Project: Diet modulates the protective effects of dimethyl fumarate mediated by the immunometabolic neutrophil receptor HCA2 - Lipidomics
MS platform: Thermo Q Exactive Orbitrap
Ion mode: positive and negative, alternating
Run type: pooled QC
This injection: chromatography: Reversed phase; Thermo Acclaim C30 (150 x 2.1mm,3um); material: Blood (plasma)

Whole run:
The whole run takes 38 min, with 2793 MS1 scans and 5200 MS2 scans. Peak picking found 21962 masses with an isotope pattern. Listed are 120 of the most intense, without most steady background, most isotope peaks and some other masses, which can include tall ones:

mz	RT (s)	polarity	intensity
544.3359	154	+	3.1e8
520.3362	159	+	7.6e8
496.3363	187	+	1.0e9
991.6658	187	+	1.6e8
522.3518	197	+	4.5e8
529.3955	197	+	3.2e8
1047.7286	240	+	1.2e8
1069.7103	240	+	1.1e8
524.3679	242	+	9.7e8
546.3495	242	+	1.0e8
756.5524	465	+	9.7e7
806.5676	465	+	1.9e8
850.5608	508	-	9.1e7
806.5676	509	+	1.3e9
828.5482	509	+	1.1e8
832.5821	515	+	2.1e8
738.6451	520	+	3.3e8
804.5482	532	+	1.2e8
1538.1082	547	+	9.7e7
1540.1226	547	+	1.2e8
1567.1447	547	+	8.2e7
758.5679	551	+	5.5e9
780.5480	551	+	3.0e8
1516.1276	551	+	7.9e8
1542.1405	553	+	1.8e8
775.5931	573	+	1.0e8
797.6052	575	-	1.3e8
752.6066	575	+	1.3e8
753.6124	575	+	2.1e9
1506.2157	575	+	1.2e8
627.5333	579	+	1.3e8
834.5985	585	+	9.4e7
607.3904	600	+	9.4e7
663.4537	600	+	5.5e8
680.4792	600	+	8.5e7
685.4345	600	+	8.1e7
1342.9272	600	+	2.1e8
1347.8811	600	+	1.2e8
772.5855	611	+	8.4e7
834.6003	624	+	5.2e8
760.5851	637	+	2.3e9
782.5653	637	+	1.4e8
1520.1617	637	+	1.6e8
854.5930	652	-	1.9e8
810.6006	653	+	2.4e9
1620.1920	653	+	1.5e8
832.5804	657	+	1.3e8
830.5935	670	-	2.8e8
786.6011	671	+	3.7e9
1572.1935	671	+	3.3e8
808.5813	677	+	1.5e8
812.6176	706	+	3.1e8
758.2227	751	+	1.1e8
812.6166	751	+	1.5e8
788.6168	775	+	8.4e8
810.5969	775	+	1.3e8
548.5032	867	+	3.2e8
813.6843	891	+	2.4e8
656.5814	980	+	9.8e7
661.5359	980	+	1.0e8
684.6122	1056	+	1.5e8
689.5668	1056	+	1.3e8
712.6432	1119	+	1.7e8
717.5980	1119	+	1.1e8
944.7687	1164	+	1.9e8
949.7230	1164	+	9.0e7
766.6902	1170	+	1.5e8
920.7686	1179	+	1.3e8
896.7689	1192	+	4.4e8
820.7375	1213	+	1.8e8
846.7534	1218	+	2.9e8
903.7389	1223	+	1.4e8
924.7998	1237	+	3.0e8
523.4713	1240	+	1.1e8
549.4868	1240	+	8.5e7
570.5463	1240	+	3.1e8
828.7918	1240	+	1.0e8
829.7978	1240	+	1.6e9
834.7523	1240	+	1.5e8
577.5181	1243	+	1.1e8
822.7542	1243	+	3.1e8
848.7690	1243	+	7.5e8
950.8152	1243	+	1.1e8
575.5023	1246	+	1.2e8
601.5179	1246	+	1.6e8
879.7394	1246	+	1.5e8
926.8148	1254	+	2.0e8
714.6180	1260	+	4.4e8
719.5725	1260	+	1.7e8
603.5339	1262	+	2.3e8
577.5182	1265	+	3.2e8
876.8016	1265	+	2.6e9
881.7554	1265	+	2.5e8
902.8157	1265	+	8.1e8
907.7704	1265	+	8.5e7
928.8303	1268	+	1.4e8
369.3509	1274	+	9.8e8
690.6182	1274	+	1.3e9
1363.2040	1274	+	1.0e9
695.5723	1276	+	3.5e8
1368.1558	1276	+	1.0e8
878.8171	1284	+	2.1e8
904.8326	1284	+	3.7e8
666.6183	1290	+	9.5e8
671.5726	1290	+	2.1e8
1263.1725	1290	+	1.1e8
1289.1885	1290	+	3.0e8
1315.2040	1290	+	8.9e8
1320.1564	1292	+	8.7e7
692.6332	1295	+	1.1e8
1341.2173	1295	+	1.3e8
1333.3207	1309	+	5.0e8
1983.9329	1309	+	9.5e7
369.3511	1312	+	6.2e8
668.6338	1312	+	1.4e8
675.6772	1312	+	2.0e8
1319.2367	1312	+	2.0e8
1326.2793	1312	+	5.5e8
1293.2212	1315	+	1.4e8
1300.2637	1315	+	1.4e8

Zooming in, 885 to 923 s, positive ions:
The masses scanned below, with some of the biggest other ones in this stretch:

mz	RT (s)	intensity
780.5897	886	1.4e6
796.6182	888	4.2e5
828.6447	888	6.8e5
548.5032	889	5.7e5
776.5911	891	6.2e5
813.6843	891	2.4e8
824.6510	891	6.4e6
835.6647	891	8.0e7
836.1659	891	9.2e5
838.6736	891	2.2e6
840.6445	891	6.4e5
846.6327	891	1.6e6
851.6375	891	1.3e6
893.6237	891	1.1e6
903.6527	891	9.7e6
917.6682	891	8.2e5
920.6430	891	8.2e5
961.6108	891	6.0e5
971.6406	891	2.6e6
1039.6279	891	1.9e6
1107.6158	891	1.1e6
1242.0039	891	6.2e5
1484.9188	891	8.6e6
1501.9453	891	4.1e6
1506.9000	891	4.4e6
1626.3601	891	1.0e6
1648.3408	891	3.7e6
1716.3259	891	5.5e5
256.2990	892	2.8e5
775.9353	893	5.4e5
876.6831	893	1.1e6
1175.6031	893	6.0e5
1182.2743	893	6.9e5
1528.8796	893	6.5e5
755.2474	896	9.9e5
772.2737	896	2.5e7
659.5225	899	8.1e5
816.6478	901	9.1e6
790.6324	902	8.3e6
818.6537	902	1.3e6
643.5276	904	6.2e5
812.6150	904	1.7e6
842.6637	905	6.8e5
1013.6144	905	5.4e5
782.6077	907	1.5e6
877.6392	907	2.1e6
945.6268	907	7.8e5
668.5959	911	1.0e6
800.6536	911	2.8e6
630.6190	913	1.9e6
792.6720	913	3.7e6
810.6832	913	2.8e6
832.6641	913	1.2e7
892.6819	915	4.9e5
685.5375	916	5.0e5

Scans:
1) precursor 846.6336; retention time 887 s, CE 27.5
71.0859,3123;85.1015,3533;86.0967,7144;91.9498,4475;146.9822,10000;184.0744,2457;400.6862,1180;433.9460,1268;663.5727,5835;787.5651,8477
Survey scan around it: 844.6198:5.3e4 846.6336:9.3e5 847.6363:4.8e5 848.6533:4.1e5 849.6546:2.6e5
Ion formula probably C48H90NNaO7P+. This spectrum alone may not be enough to confirm it. Estimated probability 0.78.
Assigned peaks:
787.5651 C45H81NaO7P+ (C3H9N lost)
146.9822 C2H5NaO4P+
86.0967 C5H12N+
85.1015 C6H13+
71.0859 C5H11+

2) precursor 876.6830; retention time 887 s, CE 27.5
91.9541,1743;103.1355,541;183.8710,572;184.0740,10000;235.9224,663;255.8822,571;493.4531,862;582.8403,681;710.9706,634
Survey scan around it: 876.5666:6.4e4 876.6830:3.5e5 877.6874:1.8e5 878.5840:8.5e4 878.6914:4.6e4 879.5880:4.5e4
[M+H]+ of PC O-44:6, C52H94NO7P (rule-based lipid annotation). Sum composition; the individual chains are not resolved.
Assigned peaks:
184.0740 C5H15NO4P+

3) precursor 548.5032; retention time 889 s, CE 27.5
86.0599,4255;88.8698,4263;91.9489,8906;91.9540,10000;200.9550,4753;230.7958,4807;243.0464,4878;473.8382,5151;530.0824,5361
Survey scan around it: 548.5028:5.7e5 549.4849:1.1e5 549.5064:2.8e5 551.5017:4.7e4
Likely inorganic or metal-containing ion. Estimated probability 0.65.

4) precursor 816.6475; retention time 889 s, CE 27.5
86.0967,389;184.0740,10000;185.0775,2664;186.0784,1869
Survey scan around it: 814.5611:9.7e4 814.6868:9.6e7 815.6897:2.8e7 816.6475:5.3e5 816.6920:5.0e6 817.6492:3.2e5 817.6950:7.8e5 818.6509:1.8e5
C46H91NO8P+; most likely C46H90NO8P as [M+H]+. No structure assigned. Estimated probability 0.99.
Assigned peaks:
184.0740 C5H15NO4P+

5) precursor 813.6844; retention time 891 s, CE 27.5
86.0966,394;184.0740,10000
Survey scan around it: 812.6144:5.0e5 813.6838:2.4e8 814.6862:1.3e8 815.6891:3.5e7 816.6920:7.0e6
C47H94N2O6P+; most likely C47H93N2O6P as [M+H]+. No structure assigned. Estimated probability 0.99.
Assigned peaks:
184.0740 C5H15NO4P+

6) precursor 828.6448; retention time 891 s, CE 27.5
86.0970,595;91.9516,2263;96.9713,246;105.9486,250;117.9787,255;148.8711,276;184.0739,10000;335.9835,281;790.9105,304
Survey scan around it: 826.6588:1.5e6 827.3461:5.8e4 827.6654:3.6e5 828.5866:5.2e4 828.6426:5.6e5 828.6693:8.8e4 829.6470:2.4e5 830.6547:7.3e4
The ion is C47H91NO8P+. Estimated probability 0.97.
Assigned peaks:
184.0739 C5H15NO4P+
86.0970 C5H12N+

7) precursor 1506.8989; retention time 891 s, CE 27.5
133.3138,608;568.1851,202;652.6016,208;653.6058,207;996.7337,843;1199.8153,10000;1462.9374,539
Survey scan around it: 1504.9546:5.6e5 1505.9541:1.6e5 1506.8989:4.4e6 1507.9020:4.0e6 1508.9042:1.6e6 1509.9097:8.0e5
Tentatively CCCCCCCCCCCCCC=CC(O)C(COC1OC(CO)C(OC2OC(CO)C(OC3OC(CO)C(O)C(O)C3NC(C)=O)C(OC3(C(=O)O)CC(O)C(NC(=O)CO)C(C(O)C(O)CO)O3)C2O)C(O)C1O)NC(=O)CCCCCCCCCCCCCCCCCCCCCCC or a related isomer (C73H133N3O27, [M+Na]+). Estimated probability 0.51.
Ranked candidates for C73H133N3O27 [M+Na]+:
CCCCCCCCCCCCCC=CC(O)C(COC1OC(CO)C(OC2OC(CO)C(OC3OC(CO)C(O)C(O)C3NC(C)=O)C(OC3(C(=O)O)CC(O)C(NC(=O)CO)C(C(O)C(O)CO)O3)C2O)C(O)C1O)NC(=O)CCCCCCCCCCCCCCCCCCCCCCC 0.21
something else 0.79

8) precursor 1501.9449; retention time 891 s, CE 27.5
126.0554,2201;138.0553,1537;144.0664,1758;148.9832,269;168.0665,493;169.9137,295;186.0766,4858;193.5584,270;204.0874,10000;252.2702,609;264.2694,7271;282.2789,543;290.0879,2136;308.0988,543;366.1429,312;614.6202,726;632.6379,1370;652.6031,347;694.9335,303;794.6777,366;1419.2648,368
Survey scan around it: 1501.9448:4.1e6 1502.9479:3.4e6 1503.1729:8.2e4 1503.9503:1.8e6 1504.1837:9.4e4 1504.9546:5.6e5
Appears at about the same time as scan 7, and the two masses fit one molecule, C73H133N3O27, as [M+Na]+ there and [M+NH4]+ here. That would make the ion C73H137N4O27+.
Assigned peaks:
308.0988 C11H18NO9+
290.0879 C11H16NO8+
264.2694 C18H34N+
252.2702 C17H34N+
204.0874 C8H14NO5+
186.0766 C8H12NO4+
168.0665 C8H10NO3+
144.0664 C6H10NO3+
138.0553 C7H8NO2+
126.0554 C6H8NO2+

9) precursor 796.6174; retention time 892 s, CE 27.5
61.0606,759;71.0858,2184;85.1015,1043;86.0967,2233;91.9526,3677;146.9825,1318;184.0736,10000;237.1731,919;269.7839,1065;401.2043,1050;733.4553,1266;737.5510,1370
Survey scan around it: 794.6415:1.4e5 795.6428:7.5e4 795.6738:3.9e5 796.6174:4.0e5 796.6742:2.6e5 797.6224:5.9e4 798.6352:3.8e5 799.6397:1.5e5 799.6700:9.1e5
Ion formula probably C44H88NNaO7P+. Estimated probability 0.73.
Assigned peaks:
737.5510 C41H79NaO7P+ (C3H9N lost)
146.9825 C2H5NaO4P+
86.0967 C5H12N+
85.1015 C6H13+
71.0858 C5H11+

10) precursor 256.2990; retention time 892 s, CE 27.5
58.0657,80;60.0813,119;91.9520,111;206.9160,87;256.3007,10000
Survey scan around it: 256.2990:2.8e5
The ion is C17H38N+. Estimated probability 0.99. Class: Organonitrogen compounds.
Assigned peaks:
256.3007 precursor
60.0813 C3H10N+
58.0657 C3H8N+

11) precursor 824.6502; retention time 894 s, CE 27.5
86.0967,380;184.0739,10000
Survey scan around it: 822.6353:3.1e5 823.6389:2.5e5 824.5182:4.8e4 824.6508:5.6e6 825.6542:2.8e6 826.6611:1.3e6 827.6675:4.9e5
Lipid: PC O-40:4 (C48H90NO7P, [M+H]+).
Assigned peaks:
184.0739 C5H15NO4P+

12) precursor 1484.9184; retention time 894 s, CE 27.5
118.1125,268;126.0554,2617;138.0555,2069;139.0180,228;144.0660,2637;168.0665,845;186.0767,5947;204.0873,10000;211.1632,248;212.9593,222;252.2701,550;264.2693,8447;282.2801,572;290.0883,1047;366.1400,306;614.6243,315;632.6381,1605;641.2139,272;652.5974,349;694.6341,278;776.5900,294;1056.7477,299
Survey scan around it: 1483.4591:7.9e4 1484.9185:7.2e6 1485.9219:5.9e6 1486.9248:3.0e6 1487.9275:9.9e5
Elutes with scan 7, and the two masses fit one molecule, C73H133N3O27, as [M+Na]+ there and [M+H]+ here. Tentatively CCCCCCCCCCCCCC=CC(O)C(COC1OC(CO)C(OC2OC(CO)C(OC3OC(CO)C(O)C(O)C3NC(C)=O)C(OC3(C(=O)O)CC(O)C(NC(=O)CO)C(C(O)C(O)CO)O3)C2O)C(O)C1O)NC(=O)CCCCCCCCCCCCCCCCCCCCCCC or a related isomer (C73H133N3O27, [M+H]+). Estimated probability 0.56.
Assigned peaks:
290.0883 C11H16NO8+
282.2801 C18H36NO+
264.2693 C18H34N+
252.2701 C17H34N+
204.0873 C8H14NO5+
186.0767 C8H12NO4+
168.0665 C8H10NO3+
144.0660 C6H10NO3+
138.0555 C7H8NO2+
126.0554 C6H8NO2+

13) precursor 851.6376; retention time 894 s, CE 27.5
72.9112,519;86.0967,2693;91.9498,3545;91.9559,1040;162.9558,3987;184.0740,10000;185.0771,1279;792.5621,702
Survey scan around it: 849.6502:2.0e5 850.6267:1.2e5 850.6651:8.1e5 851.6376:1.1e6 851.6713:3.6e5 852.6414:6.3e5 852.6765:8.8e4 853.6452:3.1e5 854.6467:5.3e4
Comes out with scan 5, and together they fit one molecule, C47H93N2O6P, as [M+H]+ there and [M+K]+ here. Probably SM 42:2;O2, C47H93N2O6P, as [M+K]+. Another ion of the same compound would help confirm this. Estimated probability 0.78.
Assigned peaks:
162.9558 C2H5KO4P+
86.0967 C5H12N+

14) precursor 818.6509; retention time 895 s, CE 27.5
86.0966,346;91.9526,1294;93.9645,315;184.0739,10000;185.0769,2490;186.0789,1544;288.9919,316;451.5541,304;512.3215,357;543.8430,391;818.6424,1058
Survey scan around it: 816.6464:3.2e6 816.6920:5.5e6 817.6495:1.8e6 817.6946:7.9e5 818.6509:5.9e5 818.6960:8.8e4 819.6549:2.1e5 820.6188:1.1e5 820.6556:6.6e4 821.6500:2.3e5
Probably PC 38:1, C46H90NO8P, as [M+H]+. What was isolated is the M+2 isotope of that ion. Estimated probability 0.90.

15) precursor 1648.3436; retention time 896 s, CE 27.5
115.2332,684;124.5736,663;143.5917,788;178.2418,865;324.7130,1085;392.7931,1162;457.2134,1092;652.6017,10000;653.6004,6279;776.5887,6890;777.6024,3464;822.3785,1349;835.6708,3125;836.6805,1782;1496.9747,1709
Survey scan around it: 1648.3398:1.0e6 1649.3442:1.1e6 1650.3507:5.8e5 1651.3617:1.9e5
Elutes with scan 13, and together they fit one molecule, C47H93N2O6P, as [M+K]+ there and [2M+Na]+ here. That would make the ion C94H186N4NaO12P2+.

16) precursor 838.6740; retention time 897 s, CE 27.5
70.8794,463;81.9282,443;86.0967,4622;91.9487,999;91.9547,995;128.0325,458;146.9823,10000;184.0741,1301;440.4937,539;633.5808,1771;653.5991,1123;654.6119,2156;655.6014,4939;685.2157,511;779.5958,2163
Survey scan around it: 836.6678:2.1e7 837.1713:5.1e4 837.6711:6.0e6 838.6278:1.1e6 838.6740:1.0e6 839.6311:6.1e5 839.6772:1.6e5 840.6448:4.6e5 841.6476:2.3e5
The ion is C46H94N3NaO6P+. Another ion of the same compound would help confirm this. Estimated probability 0.93.
Assigned peaks:
440.4937 C28H62N3+
146.9823 C2H5NaO4P+
128.0325 C3H7NNaO3+
86.0967 C5H12N+

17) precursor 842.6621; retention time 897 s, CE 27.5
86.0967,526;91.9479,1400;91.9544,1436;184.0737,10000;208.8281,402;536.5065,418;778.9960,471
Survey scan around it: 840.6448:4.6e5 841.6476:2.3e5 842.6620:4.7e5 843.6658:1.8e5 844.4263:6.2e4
[M+H]+ of PC 40:2, C48H92NO8P (rule-based lipid annotation). Only the total of carbons and double bonds is known.
Assigned peaks:
536.5065 C34H66NO3+
184.0737 C5H15NO4P+
86.0967 C5H12N+

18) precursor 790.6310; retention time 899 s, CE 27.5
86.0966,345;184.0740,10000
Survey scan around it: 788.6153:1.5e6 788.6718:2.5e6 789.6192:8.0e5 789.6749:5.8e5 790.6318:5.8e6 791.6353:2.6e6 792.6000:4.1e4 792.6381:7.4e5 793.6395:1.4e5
The ion is C44H89NO8P+. Estimated probability 1.00.
Assigned peaks:
184.0740 C5H15NO4P+

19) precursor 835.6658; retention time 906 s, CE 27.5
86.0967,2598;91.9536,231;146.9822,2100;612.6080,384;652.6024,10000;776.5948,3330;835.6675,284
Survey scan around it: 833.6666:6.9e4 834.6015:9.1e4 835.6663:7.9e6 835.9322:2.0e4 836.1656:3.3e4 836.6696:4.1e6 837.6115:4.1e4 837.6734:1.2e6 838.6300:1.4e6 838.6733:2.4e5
Appears at about the same time as scan 13, and together they fit one molecule, C47H93N2O6P, as [M+K]+ there and [M+Na]+ here. [M+Na]+ of SM 42:2;O2, C47H93N2O6P. Estimated probability 0.96.
Assigned peaks:
835.6675 precursor
776.5948 C44H84NNaO6P+ (C3H9N lost)
146.9822 C2H5NaO4P+
86.0967 C5H12N+

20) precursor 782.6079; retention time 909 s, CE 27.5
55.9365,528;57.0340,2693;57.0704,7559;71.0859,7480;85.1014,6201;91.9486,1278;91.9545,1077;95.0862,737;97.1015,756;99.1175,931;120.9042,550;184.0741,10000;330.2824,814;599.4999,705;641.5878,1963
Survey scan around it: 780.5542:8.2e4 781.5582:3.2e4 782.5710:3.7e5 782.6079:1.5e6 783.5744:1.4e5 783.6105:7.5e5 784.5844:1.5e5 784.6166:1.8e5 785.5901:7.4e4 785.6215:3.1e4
Precursor ion composition C45H85NO7P+; no structure assigned.
Assigned peaks:
641.5878 C43H77O3+
330.2824 C22H36NO+
184.0741 C5H15NO4P+
99.1175 C7H15+
97.1015 C7H13+
95.0862 C7H11+
85.1014 C6H13+
71.0859 C5H11+
57.0704 C4H9+
57.0340 C3H5O+

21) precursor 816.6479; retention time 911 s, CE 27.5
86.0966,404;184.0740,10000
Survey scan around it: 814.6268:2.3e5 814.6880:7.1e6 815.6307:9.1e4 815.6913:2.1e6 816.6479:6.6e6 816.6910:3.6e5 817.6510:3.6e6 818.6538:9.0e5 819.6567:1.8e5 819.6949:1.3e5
C46H91NO8P+; most likely C46H90NO8P as [M+H]+. No structure assigned. Estimated probability 1.00.
Assigned peaks:
184.0740 C5H15NO4P+
86.0966 C5H12N+

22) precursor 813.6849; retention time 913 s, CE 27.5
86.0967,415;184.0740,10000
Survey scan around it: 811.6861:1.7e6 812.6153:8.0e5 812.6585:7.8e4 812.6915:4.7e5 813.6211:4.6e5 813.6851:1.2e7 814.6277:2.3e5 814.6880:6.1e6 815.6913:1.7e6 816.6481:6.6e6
This mass peaks at the same time as that of scan 13, and together they fit one molecule, C47H93N2O6P, as [M+K]+ there and [M+H]+ here. So this ion is probably C47H94N2O6P+.
Assigned peaks:
184.0740 C5H15NO4P+
86.0967 C5H12N+

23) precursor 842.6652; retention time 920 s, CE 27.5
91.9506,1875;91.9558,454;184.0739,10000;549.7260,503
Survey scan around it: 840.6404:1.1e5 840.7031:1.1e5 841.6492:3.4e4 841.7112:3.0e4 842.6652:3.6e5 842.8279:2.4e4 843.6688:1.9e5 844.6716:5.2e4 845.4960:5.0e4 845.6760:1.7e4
C48H93NO8P+; most likely C48H92NO8P as [M+H]+. No structure assigned. Estimated probability 0.72. Class: Glycerophospholipids.
Assigned peaks:
184.0739 C5H15NO4P+

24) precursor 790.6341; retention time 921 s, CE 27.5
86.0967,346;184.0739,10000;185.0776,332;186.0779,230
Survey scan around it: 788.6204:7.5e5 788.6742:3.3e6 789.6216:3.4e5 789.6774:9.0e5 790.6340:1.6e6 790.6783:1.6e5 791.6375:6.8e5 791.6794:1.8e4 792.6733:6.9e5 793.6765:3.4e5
Fragments are those of a phosphatidylcholine. Mass fits PC 36:0, C44H88NO8P, as [M+H]+.
Assigned peaks:
184.0739 C5H15NO4P+

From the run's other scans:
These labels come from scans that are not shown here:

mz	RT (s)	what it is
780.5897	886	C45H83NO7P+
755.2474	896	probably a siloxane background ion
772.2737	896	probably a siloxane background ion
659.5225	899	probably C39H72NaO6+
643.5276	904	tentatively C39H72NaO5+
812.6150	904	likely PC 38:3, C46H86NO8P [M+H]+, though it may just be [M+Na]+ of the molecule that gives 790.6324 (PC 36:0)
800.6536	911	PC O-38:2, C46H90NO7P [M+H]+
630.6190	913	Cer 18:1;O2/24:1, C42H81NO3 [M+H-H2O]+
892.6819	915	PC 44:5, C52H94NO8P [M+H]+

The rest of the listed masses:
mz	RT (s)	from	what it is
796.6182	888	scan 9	tentatively C44H88NNaO7P+
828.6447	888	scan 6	C47H91NO8P+
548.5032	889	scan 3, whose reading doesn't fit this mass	unknown
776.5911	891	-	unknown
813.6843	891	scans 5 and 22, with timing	probably [M+H]+ of the molecule that gives 835.6647 (SM 42:2;O2)
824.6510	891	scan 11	PC O-40:4, C48H90NO7P [M+H]+
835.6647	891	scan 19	SM 42:2;O2, C47H93N2O6P [M+Na]+
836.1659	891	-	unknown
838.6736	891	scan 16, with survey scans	probably an isotope peak of 835.6647, and not the ion that its scan alone suggests
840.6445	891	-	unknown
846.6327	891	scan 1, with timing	probably [M+Na]+ of the molecule that gives 824.6510 (PC O-40:4)
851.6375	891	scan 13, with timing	probably [M+K]+ of the molecule that gives 835.6647 (SM 42:2;O2)
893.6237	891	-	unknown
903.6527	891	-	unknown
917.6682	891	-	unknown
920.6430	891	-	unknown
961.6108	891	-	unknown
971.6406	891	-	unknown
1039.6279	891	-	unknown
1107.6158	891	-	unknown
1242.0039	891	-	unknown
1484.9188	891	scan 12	tentatively CCCCCCCCCCCCCC=CC(O)C(COC1OC(CO)C(OC2OC(CO)C(OC3OC(CO)C(O)C(O)C3NC(C)=O)C(OC3(C(=O)O)CC(O)C(NC(=O)CO)C(C(O)C(O)CO)O3)C2O)C(O)C1O)NC(=O)CCCCCCCCCCCCCCCCCCCCCCC or an isomer, C73H133N3O27 [M+H]+
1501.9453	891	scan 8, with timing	probably [M+NH4]+ of the molecule that gives 1484.9188 (C73H133N3O27)
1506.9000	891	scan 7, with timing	probably [M+Na]+ of the molecule that gives 1484.9188 (C73H133N3O27)
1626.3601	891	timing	probably [2M+H]+ of the molecule that gives 835.6647 (SM 42:2;O2)
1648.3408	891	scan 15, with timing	probably [2M+Na]+ of the molecule that gives 835.6647 (SM 42:2;O2)
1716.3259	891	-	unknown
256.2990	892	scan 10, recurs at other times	C17H38N+ (perhaps background, or a peak's tail)
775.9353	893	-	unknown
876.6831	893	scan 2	PC O-44:6, C52H94NO7P [M+H]+
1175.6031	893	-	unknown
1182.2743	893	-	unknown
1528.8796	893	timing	probably [M+2Na-H]+ of the molecule that gives 1484.9188 (C73H133N3O27)
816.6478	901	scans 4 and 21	probably C46H90NO8P [M+H]+
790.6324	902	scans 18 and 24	PC 36:0, C44H88NO8P [M+H]+
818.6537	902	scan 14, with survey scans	probably an isotope peak of 816.6478
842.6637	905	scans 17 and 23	PC 40:2, C48H92NO8P [M+H]+
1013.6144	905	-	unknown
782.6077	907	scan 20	C45H85NO7P+
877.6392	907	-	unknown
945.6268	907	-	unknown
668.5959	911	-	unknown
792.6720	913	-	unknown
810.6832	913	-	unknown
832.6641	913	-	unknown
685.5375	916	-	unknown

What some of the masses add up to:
- At 891 s, 5 masses probably come from one molecule, SM 42:2;O2 (C47H93N2O6P): 835.6647 [M+Na]+, 813.6843 [M+H]+, 851.6375 [M+K]+, 1626.3601 [2M+H]+ and 1648.3408 [2M+Na]+.
- At 891 s, 2 masses probably come from one molecule, PC O-40:4 (C48H90NO7P): 824.6510 [M+H]+ and 846.6327 [M+Na]+.
- At 891 s, 4 masses probably come from one molecule, tentatively CCCCCCCCCCCCCC=CC(O)C(COC1OC(CO)C(OC2OC(CO)C(OC3OC(CO)C(O)C(O)C3NC(C)=O)C(OC3(C(=O)O)CC(O)C(NC(=O)CO)C(C(O)C(O)CO)O3)C2O)C(O)C1O)NC(=O)CCCCCCCCCCCCCCCCCCCCCCC or an isomer (C73H133N3O27): 1484.9188 [M+H]+, 1506.9000 [M+Na]+, 1501.9453 [M+NH4]+ and 1528.8796 [M+2Na-H]+.